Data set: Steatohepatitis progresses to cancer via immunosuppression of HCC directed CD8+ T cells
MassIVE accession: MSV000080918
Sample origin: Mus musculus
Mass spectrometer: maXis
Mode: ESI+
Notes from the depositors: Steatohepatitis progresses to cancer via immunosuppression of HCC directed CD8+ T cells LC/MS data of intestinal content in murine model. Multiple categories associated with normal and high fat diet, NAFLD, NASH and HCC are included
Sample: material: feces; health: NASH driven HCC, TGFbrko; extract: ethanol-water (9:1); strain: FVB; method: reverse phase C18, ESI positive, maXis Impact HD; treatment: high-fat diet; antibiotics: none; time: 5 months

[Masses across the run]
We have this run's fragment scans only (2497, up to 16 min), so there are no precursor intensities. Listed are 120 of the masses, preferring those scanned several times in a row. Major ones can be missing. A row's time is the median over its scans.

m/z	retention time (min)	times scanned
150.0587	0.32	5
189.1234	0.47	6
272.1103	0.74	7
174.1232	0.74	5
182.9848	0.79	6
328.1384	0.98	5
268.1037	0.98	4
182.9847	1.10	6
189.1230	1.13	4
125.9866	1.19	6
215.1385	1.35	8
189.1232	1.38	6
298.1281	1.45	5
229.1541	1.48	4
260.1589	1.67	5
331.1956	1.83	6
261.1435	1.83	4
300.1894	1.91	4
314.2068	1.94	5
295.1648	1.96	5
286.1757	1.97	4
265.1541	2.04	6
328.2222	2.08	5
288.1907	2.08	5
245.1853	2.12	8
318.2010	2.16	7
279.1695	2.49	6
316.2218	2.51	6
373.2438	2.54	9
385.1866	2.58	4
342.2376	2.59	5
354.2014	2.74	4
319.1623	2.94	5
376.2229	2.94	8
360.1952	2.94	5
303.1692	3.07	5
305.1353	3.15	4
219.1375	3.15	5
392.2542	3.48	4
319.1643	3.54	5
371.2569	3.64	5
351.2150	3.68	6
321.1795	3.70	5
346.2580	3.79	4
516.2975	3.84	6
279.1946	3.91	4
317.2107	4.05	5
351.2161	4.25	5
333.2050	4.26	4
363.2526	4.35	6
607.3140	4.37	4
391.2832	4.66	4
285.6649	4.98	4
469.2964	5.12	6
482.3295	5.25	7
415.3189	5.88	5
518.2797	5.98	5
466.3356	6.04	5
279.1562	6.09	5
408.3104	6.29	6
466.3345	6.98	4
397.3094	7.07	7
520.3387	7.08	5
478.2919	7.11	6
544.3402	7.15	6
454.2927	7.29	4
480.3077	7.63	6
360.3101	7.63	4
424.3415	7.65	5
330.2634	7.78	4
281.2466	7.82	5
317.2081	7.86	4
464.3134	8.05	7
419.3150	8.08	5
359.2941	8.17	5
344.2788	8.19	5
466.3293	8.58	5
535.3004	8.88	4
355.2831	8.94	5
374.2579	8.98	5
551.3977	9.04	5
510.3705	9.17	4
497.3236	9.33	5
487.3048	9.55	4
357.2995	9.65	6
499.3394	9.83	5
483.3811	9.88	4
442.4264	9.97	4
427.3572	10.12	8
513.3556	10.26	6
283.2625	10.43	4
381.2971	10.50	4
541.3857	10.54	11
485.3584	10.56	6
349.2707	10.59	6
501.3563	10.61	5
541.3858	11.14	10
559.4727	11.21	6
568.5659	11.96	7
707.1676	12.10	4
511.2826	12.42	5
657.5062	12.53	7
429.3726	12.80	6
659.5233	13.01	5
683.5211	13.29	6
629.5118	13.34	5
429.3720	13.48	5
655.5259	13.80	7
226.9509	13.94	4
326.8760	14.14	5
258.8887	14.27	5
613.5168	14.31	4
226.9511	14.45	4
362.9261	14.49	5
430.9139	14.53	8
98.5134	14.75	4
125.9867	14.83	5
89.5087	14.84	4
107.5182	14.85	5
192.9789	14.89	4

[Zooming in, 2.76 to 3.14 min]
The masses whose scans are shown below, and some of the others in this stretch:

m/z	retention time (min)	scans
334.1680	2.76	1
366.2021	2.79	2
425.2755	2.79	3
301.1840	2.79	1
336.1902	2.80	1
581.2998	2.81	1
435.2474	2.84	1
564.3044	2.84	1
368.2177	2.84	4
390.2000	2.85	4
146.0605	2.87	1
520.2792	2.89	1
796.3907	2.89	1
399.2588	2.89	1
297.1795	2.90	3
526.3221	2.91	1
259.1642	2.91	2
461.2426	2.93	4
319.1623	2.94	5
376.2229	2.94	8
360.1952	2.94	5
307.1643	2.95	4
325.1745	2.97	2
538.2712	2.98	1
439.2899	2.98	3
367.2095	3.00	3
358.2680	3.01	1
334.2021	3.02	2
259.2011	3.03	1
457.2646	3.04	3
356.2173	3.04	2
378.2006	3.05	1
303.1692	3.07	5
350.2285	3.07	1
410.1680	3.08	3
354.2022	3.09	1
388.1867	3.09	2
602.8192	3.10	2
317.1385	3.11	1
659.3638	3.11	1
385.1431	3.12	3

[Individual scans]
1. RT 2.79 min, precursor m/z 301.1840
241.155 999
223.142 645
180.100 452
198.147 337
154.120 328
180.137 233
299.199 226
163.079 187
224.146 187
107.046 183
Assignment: No confident formula. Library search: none.

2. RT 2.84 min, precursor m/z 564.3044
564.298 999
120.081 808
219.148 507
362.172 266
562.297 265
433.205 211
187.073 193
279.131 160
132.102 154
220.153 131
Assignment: Low-mass fragments fit 120.081 C8H10N+. Commonly read as 120.081 (phenylalanine immonium), though other structures fit. No confident formula. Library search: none.

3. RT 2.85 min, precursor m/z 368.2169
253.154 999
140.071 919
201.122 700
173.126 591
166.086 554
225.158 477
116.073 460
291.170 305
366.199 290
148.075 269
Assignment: Likely formula C18H29N3O5 ([M+H]+, ion C18H30N3O5+). Class: Polypeptides.
Possible structures for C18H29N3O5 [M+H]+ (probability): CCC(C)C(NC(=O)C1CCCN1C(C)=O)C(=O)N1CCCC1C(=O)O (in silico), p=9%; CC(=O)N1CCCC1C(=O)NC(CC(C)C)C(=O)N1CCCC1C(=O)O (in silico), p=8%; none of these, p=83%
Peak formulas, by exact mass: 140.071 C7H10NO2+; 148.075 C9H10NO+; 166.086 C9H12NO2+; 253.154 C13H21N2O3+; 291.170 C16H23N2O3+

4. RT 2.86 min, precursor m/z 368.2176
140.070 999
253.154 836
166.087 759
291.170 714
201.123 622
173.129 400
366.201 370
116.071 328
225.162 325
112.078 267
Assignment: Likely formula C18H29N3O5 ([M+H]+, ion C18H30N3O5+).
Possible structures for C18H29N3O5 [M+H]+ (probability): CCC(C)C(NC(=O)C1CCCN1C(C)=O)C(=O)N1CCCC1C(=O)O (in silico), p=9%; CC(=O)N1CCCC1C(=O)NC(CC(C)C)C(=O)N1CCCC1C(=O)O (in silico), p=5%; none of these, p=86%
Peak formulas, by exact mass: 116.071 C5H10NO2+; 140.070 C7H10NO2+; 166.087 C9H12NO2+; 173.129 C8H17N2O2+; 201.123 C9H17N2O3+; 253.154 C13H21N2O3+; 291.170 C16H23N2O3+

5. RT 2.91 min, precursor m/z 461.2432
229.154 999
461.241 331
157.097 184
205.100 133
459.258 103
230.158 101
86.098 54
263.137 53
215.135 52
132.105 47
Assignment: Likely formula C20H36N4O6S ([M+H]+, ion C20H37N4O6S+). Class: Carboxylic acids and derivatives.
Possible structures for C20H36N4O6S [M+H]+ (probability): CCC(C)C(NC(=O)C1CCCN1C(=O)C(CCSC)NC(=O)C(N)C(C)O)C(=O)O (in silico), p=13%; CSCCC(NC(=O)C(N)C(C)O)C(=O)N1CCCC1C(=O)NC(CC(C)C)C(=O)O (in silico), p=6%; none of these, p=81%
Peak formulas, by exact mass: 157.097 C7H13N2O2+; 229.154 C11H21N2O3+; 461.241 C20H37N4O6S+ (precursor)

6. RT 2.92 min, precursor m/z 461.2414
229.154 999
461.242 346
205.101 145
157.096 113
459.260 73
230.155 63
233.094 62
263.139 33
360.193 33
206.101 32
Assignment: Likely formula C20H36N4O6S ([M+H]+, ion C20H37N4O6S+).
Possible structures for C20H36N4O6S [M+H]+ (probability): CCC(C)C(NC(=O)C1CCCN1C(=O)C(CCSC)NC(=O)C(N)C(C)O)C(=O)O (in silico), p=13%; CSCCC(NC(=O)C(N)C(C)O)C(=O)N1CCCC1C(=O)NC(CC(C)C)C(=O)O (in silico), p=6%; none of these, p=81%
Peak formulas, by exact mass: 157.096 C7H13N2O2+; 229.154 C11H21N2O3+; 461.242 C20H37N4O6S+ (precursor)

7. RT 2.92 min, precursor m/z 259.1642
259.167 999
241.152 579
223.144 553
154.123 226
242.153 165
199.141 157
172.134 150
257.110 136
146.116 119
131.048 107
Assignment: Ion formula probably C12H23N2O4+.

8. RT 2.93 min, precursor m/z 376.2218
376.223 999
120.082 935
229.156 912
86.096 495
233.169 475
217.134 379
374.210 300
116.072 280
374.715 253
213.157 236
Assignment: Ion formula probably C20H30N3O4+.

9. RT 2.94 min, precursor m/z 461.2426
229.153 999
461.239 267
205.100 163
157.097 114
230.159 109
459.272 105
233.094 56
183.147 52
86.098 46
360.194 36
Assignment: Likely formula C20H36N4O6S ([M+H]+, ion C20H37N4O6S+).

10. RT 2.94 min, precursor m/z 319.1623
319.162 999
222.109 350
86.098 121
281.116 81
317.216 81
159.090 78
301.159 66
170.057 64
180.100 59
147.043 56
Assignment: Ion formula probably C15H24N2NaO4+.

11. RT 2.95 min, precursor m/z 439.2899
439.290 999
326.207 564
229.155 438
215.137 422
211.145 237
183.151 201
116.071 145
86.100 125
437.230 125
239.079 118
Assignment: Ion formula probably C22H39N4O5+.
Possible structures for C22H38N4O5 [M+H]+ (probability): CC(C)CC(N)C(=O)N1CCCC1C(=O)N1CCCC1C(=O)NC(CC(C)C)C(=O)O, p=10%; none of these, p=90%
Peak formulas, by exact mass: 116.071 C5H10NO2+; 211.145 C11H19N2O2+; 229.155 C11H21N2O3+; 326.207 C16H28N3O4+; 439.290 C22H39N4O5+ (precursor)

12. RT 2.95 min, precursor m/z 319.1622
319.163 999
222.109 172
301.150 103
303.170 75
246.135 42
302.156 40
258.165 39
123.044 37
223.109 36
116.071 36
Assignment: Ion formula probably C15H24N2NaO4+. This scan alone may not settle the call.

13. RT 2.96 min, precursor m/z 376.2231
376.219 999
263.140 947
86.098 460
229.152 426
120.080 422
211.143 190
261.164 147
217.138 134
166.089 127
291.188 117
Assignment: Low-mass fragments fit 120.080 C8H10N+. Commonly read as 120.080 (phenylalanine immonium), though other structures fit. No confident formula. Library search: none.

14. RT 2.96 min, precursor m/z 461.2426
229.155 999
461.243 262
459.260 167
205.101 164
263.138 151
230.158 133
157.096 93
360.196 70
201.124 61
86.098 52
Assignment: Likely formula C20H36N4O6S ([M+H]+, ion C20H37N4O6S+). This scan alone may not settle the call.
Peak formulas, by exact mass: 157.096 C7H13N2O2+; 201.124 C9H17N2O3+; 229.155 C11H21N2O3+; 263.138 C14H19N2O3+; 360.196 C16H30N3O4S+; 461.243 C20H37N4O6S+ (precursor)

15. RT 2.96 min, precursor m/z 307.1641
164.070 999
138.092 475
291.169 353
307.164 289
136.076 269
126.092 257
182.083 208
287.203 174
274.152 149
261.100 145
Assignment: Ion formula probably C16H23N2O4+. This scan alone may not settle the call.
Peak formulas, by exact mass: 126.092 C7H12NO+; 136.076 C8H10NO+; 138.092 C8H12NO+; 164.070 C9H10NO2+; 261.100 C14H15NO4+•; 307.164 C16H23N2O4+ (precursor)

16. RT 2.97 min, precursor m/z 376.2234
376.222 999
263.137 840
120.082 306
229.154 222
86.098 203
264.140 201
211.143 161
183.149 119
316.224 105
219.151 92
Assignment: Likely formula C20H29N3O4 ([M+H]+, ion C20H30N3O4+).

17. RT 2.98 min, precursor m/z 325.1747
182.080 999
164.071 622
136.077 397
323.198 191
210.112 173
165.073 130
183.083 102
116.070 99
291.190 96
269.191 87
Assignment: Ion formula probably C16H25N2O5+. Another ion of the same compound would help confirm this.

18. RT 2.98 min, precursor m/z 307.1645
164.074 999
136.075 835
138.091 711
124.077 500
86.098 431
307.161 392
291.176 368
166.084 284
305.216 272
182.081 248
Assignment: Ion formula probably C16H23N2O4+.

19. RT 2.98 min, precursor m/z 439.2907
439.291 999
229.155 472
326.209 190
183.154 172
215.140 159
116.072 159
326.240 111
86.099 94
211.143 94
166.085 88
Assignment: Ion formula probably C22H39N4O5+.
Possible structures for C22H38N4O5 [M+H]+ (probability): CC(C)CC(N)C(=O)N1CCCC1C(=O)N1CCCC1C(=O)NC(CC(C)C)C(=O)O, p=6%; CCC(C)C(N)C(=O)N1CCCC1C(=O)N1CCCC1C(=O)NC(C(=O)O)C(C)CC (in silico), p=4%; none of these, p=90%
Peak formulas, by exact mass: 211.143 C11H19N2O2+; 215.140 C10H19N2O3+; 229.155 C11H21N2O3+; 326.209 C16H28N3O4+; 439.291 C22H39N4O5+ (precursor)

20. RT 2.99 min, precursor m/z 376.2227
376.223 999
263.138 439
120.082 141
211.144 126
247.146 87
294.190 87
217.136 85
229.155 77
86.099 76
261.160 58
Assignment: Likely formula C20H29N3O4 ([M+H]+, ion C20H30N3O4+).
Possible structures for C20H29N3O4 [M+H]+ (probability): Leu-Pro-Phe, CC(C)CC(N)C(=O)N1CCCC1C(=O)NC(Cc1ccccc1)C(=O)O, p=15%; Phe-Pro-Ile, CCC(C)C(NC(=O)C1CCCN1C(=O)C(N)Cc1ccccc1)C(=O)O, p=13%; Ile-Pro-Phe, CCC(C)C(N)C(=O)N1CCCC1C(=O)NC(Cc1ccccc1)C(=O)O, p=10%; Ile-Phe-Pro, CCC(C)C(N)C(=O)NC(Cc1ccccc1)C(=O)N1CCCC1C(=O)O, p=6%; CC(C)CC(N)C(=O)N1CCC(C(=O)NC(C(=O)O)c2ccccc2)CC1, p=5%; none of these, p=51%
Peak formulas, by exact mass: 211.144 C11H19N2O2+; 229.155 C11H21N2O3+; 247.146 C14H19N2O2+; 261.160 C15H21N2O2+; 263.138 C14H19N2O3+; 376.223 C20H30N3O4+ (precursor)

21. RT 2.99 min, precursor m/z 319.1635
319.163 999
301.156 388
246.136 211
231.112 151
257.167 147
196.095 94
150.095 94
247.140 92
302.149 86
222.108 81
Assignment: Ranked ion formulas (unconfirmed): C17H23N2O4+ 0.80. If right, neutral C17H22N2O4, [M+H]+. Assuming C17H23N2O4+: assigned ions: 301.156 C17H21N2O3+, 231.112 C13H15N2O2+. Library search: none.

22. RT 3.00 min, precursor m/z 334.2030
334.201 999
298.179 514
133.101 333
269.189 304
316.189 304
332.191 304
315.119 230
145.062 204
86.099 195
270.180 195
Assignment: Ion formula probably C19H28NO4+. This scan alone may not settle the call.

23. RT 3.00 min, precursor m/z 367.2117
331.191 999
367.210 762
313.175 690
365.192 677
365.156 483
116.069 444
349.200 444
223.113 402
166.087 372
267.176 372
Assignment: Losses from the precursor: 2 H2O to 331.191. No confident formula. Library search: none.

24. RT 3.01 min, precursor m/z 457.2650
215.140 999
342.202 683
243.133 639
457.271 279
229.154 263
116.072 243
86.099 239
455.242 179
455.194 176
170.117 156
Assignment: Likely formula C21H36N4O7 ([M+H]+, ion C21H37N4O7+). Class: Carboxylic acids and derivatives.
Possible structures for C21H36N4O7 [M+H]+ (probability): CC(C)CC(NC(=O)C(N)CCC(=O)O)C(=O)NC(C(=O)N1CCCC1C(=O)O)C(C)C (in silico), p=7%; CCC(C)C(NC(=O)C(N)CCC(=O)O)C(=O)NC(C(=O)N1CCCC1C(=O)O)C(C)C (in silico), p=6%; none of these, p=87%
Peak formulas, by exact mass: 116.072 C5H10NO2+; 170.117 C9H16NO2+; 215.140 C10H19N2O3+; 229.154 C11H21N2O3+; 243.133 C11H19N2O4+; 342.202 C16H28N3O5+; 457.271 C21H37N4O7+ (precursor)

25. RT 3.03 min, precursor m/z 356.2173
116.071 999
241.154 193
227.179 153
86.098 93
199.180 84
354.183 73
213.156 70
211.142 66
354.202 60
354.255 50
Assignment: Likely formula C17H29N3O5 ([M+H]+, ion C17H30N3O5+).
Peak formulas, by exact mass: 116.071 C5H10NO2+; 199.180 C11H23N2O+; 241.154 C12H21N2O3+

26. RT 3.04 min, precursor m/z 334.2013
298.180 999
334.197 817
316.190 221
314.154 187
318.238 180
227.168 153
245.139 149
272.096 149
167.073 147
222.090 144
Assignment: Losses from the precursor: 2 H2O to 298.180. Ranked ion formulas (unconfirmed): C19H28NO4+ 0.85. If right, neutral C19H27NO4, [M+H]+. Assuming C19H28NO4+: assigned ions: 316.190 C19H26NO3+, 298.180 C19H24NO2+. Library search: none.

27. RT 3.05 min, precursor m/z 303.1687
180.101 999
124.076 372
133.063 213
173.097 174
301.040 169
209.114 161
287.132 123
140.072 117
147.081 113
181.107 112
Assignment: Likely formula C17H22N2O3 ([M+H]+, ion C17H23N2O3+). This scan alone may not settle the call.
Peak formulas, by exact mass: 124.076 C7H10NO+; 147.081 C10H11O+; 173.097 C12H13O+; 180.101 C10H14NO2+

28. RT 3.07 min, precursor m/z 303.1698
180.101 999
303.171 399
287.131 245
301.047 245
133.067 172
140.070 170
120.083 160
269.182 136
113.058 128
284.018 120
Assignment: Likely formula C17H22N2O3 ([M+H]+, ion C17H23N2O3+).

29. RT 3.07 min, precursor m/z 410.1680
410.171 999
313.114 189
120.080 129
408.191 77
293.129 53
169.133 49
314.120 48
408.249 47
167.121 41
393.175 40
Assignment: Likely formula C20H25N3O5 ([M+Na]+, ion C20H25N3NaO5+). Another ion of the same compound would help confirm this.
Peak formulas, by exact mass: 120.080 C8H10N+; 169.133 C9H17N2O+; 293.129 C18H17N2O2+; 313.114 C15H18N2NaO4+; 410.171 C20H25N3NaO5+ (precursor)

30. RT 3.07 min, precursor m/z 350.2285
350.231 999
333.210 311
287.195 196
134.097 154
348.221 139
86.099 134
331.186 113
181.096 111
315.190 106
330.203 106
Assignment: Low-mass fragments fit 134.097 C9H12N+. No confident formula. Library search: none.

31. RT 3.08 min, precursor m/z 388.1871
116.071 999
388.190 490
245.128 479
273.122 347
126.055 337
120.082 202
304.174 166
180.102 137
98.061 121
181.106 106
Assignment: Comes out with scan 29, and the two masses fit one molecule, C20H25N3O5, as [M+Na]+ there and [M+H]+ here. That would make the ion C20H26N3O5+.
Peak formulas, by exact mass: 116.071 C5H10NO2+; 126.055 C6H8NO2+; 180.102 C10H14NO2+; 245.128 C14H17N2O2+; 388.190 C20H26N3O5+ (precursor)

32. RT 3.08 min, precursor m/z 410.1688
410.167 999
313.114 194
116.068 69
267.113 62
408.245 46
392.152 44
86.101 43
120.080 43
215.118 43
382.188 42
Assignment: Ion formula C20H25N3NaO5+; adduct and structure open. Another ion of the same compound would help confirm this.

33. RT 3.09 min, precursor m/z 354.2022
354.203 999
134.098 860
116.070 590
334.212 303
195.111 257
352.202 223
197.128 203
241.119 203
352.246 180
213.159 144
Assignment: Ion formula C17H28N3O5+; adduct and structure open. This scan alone may not settle the call.

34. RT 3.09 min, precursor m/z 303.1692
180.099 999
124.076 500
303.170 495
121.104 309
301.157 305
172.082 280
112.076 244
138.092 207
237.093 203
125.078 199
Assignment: Ion formula probably C17H23N2O3+. This scan alone may not settle the call. Much of the strong signal is not assigned to this ion.

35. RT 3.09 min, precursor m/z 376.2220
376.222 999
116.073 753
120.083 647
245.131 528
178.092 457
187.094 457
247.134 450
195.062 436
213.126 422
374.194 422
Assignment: Ion formula probably C20H30N3O4+. This scan alone may not settle the call.

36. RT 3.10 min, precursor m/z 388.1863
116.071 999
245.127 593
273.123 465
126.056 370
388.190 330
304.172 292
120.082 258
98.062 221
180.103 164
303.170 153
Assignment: Appears at about the same time as scan 29, and the two masses fit one molecule, C20H25N3O5, as [M+Na]+ there and [M+H]+ here. That would make the ion C20H26N3O5+.
Possible structures for C20H25N3O5 [M+H]+ (probability): O=CN1CCCC1C(=O)NC(Cc1ccccc1)C(=O)N1CCCC1C(=O)O (in silico), p=20%; none of these, p=80%
Peak formulas, by exact mass: 116.071 C5H10NO2+; 120.082 C8H10N+; 126.056 C6H8NO2+; 180.103 C10H14NO2+; 273.123 C15H17N2O3+; 303.170 C17H23N2O3+; 388.190 C20H26N3O5+ (precursor)

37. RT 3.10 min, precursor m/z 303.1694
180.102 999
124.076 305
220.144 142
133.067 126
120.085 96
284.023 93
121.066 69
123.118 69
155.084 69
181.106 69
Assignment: Likely formula C17H22N2O3 ([M+H]+, ion C17H23N2O3+).
Peak formulas, by exact mass: 121.066 C8H9O+; 123.118 C9H15+; 124.076 C7H10NO+; 180.102 C10H14NO2+

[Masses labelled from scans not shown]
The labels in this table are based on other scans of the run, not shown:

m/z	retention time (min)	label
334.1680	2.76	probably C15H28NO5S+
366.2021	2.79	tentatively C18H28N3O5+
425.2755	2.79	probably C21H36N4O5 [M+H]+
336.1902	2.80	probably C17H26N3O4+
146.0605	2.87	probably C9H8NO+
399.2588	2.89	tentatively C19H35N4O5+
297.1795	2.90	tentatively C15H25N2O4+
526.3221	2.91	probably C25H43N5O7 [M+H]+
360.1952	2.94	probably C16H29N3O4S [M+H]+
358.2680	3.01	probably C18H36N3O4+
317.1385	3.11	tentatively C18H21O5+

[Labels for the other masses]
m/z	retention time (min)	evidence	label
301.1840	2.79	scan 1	unassigned
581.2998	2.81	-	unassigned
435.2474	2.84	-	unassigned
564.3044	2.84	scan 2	unassigned
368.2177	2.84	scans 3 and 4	probably C18H29N3O5 [M+H]+
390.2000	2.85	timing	probably [M+Na]+ of the molecule that gives 368.2177 (C18H29N3O5)
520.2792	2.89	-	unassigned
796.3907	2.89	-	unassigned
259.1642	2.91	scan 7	tentatively C12H23N2O4+
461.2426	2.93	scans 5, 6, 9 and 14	probably C20H36N4O6S [M+H]+
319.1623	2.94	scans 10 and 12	tentatively C15H24N2NaO4+
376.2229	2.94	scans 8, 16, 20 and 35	probably C20H29N3O4 [M+H]+
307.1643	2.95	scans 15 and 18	tentatively C16H23N2O4+
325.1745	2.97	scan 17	tentatively C16H25N2O5+
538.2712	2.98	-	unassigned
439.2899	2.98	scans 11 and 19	tentatively C22H39N4O5+
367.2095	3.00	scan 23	unassigned
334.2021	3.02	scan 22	tentatively C19H28NO4+
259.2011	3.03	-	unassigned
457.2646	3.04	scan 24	probably C21H36N4O7 [M+H]+
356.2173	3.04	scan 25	probably C17H29N3O5 [M+H]+
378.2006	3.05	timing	probably [M+Na]+ of the molecule that gives 356.2173 (C17H29N3O5)
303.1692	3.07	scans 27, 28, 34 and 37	probably C17H22N2O3 [M+H]+
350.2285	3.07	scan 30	unassigned
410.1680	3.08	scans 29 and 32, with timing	probably [M+Na]+ of the molecule that gives 388.1867 (C20H25N3O5)
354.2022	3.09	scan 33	probably C17H28N3O5+
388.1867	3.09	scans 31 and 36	probably C20H25N3O5 [M+H]+
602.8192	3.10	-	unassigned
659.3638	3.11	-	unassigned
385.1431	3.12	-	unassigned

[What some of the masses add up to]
- At 2.84 min, 2 masses probably come from one molecule, C18H29N3O5: 368.2177 [M+H]+ and 390.2000 [M+Na]+.
- At 3.04 min, 2 masses probably come from one molecule, C17H29N3O5: 356.2173 [M+H]+ and 378.2006 [M+Na]+.
- At 3.09 min, 2 masses probably come from one molecule, C20H25N3O5: 388.1867 [M+H]+ and 410.1680 [M+Na]+.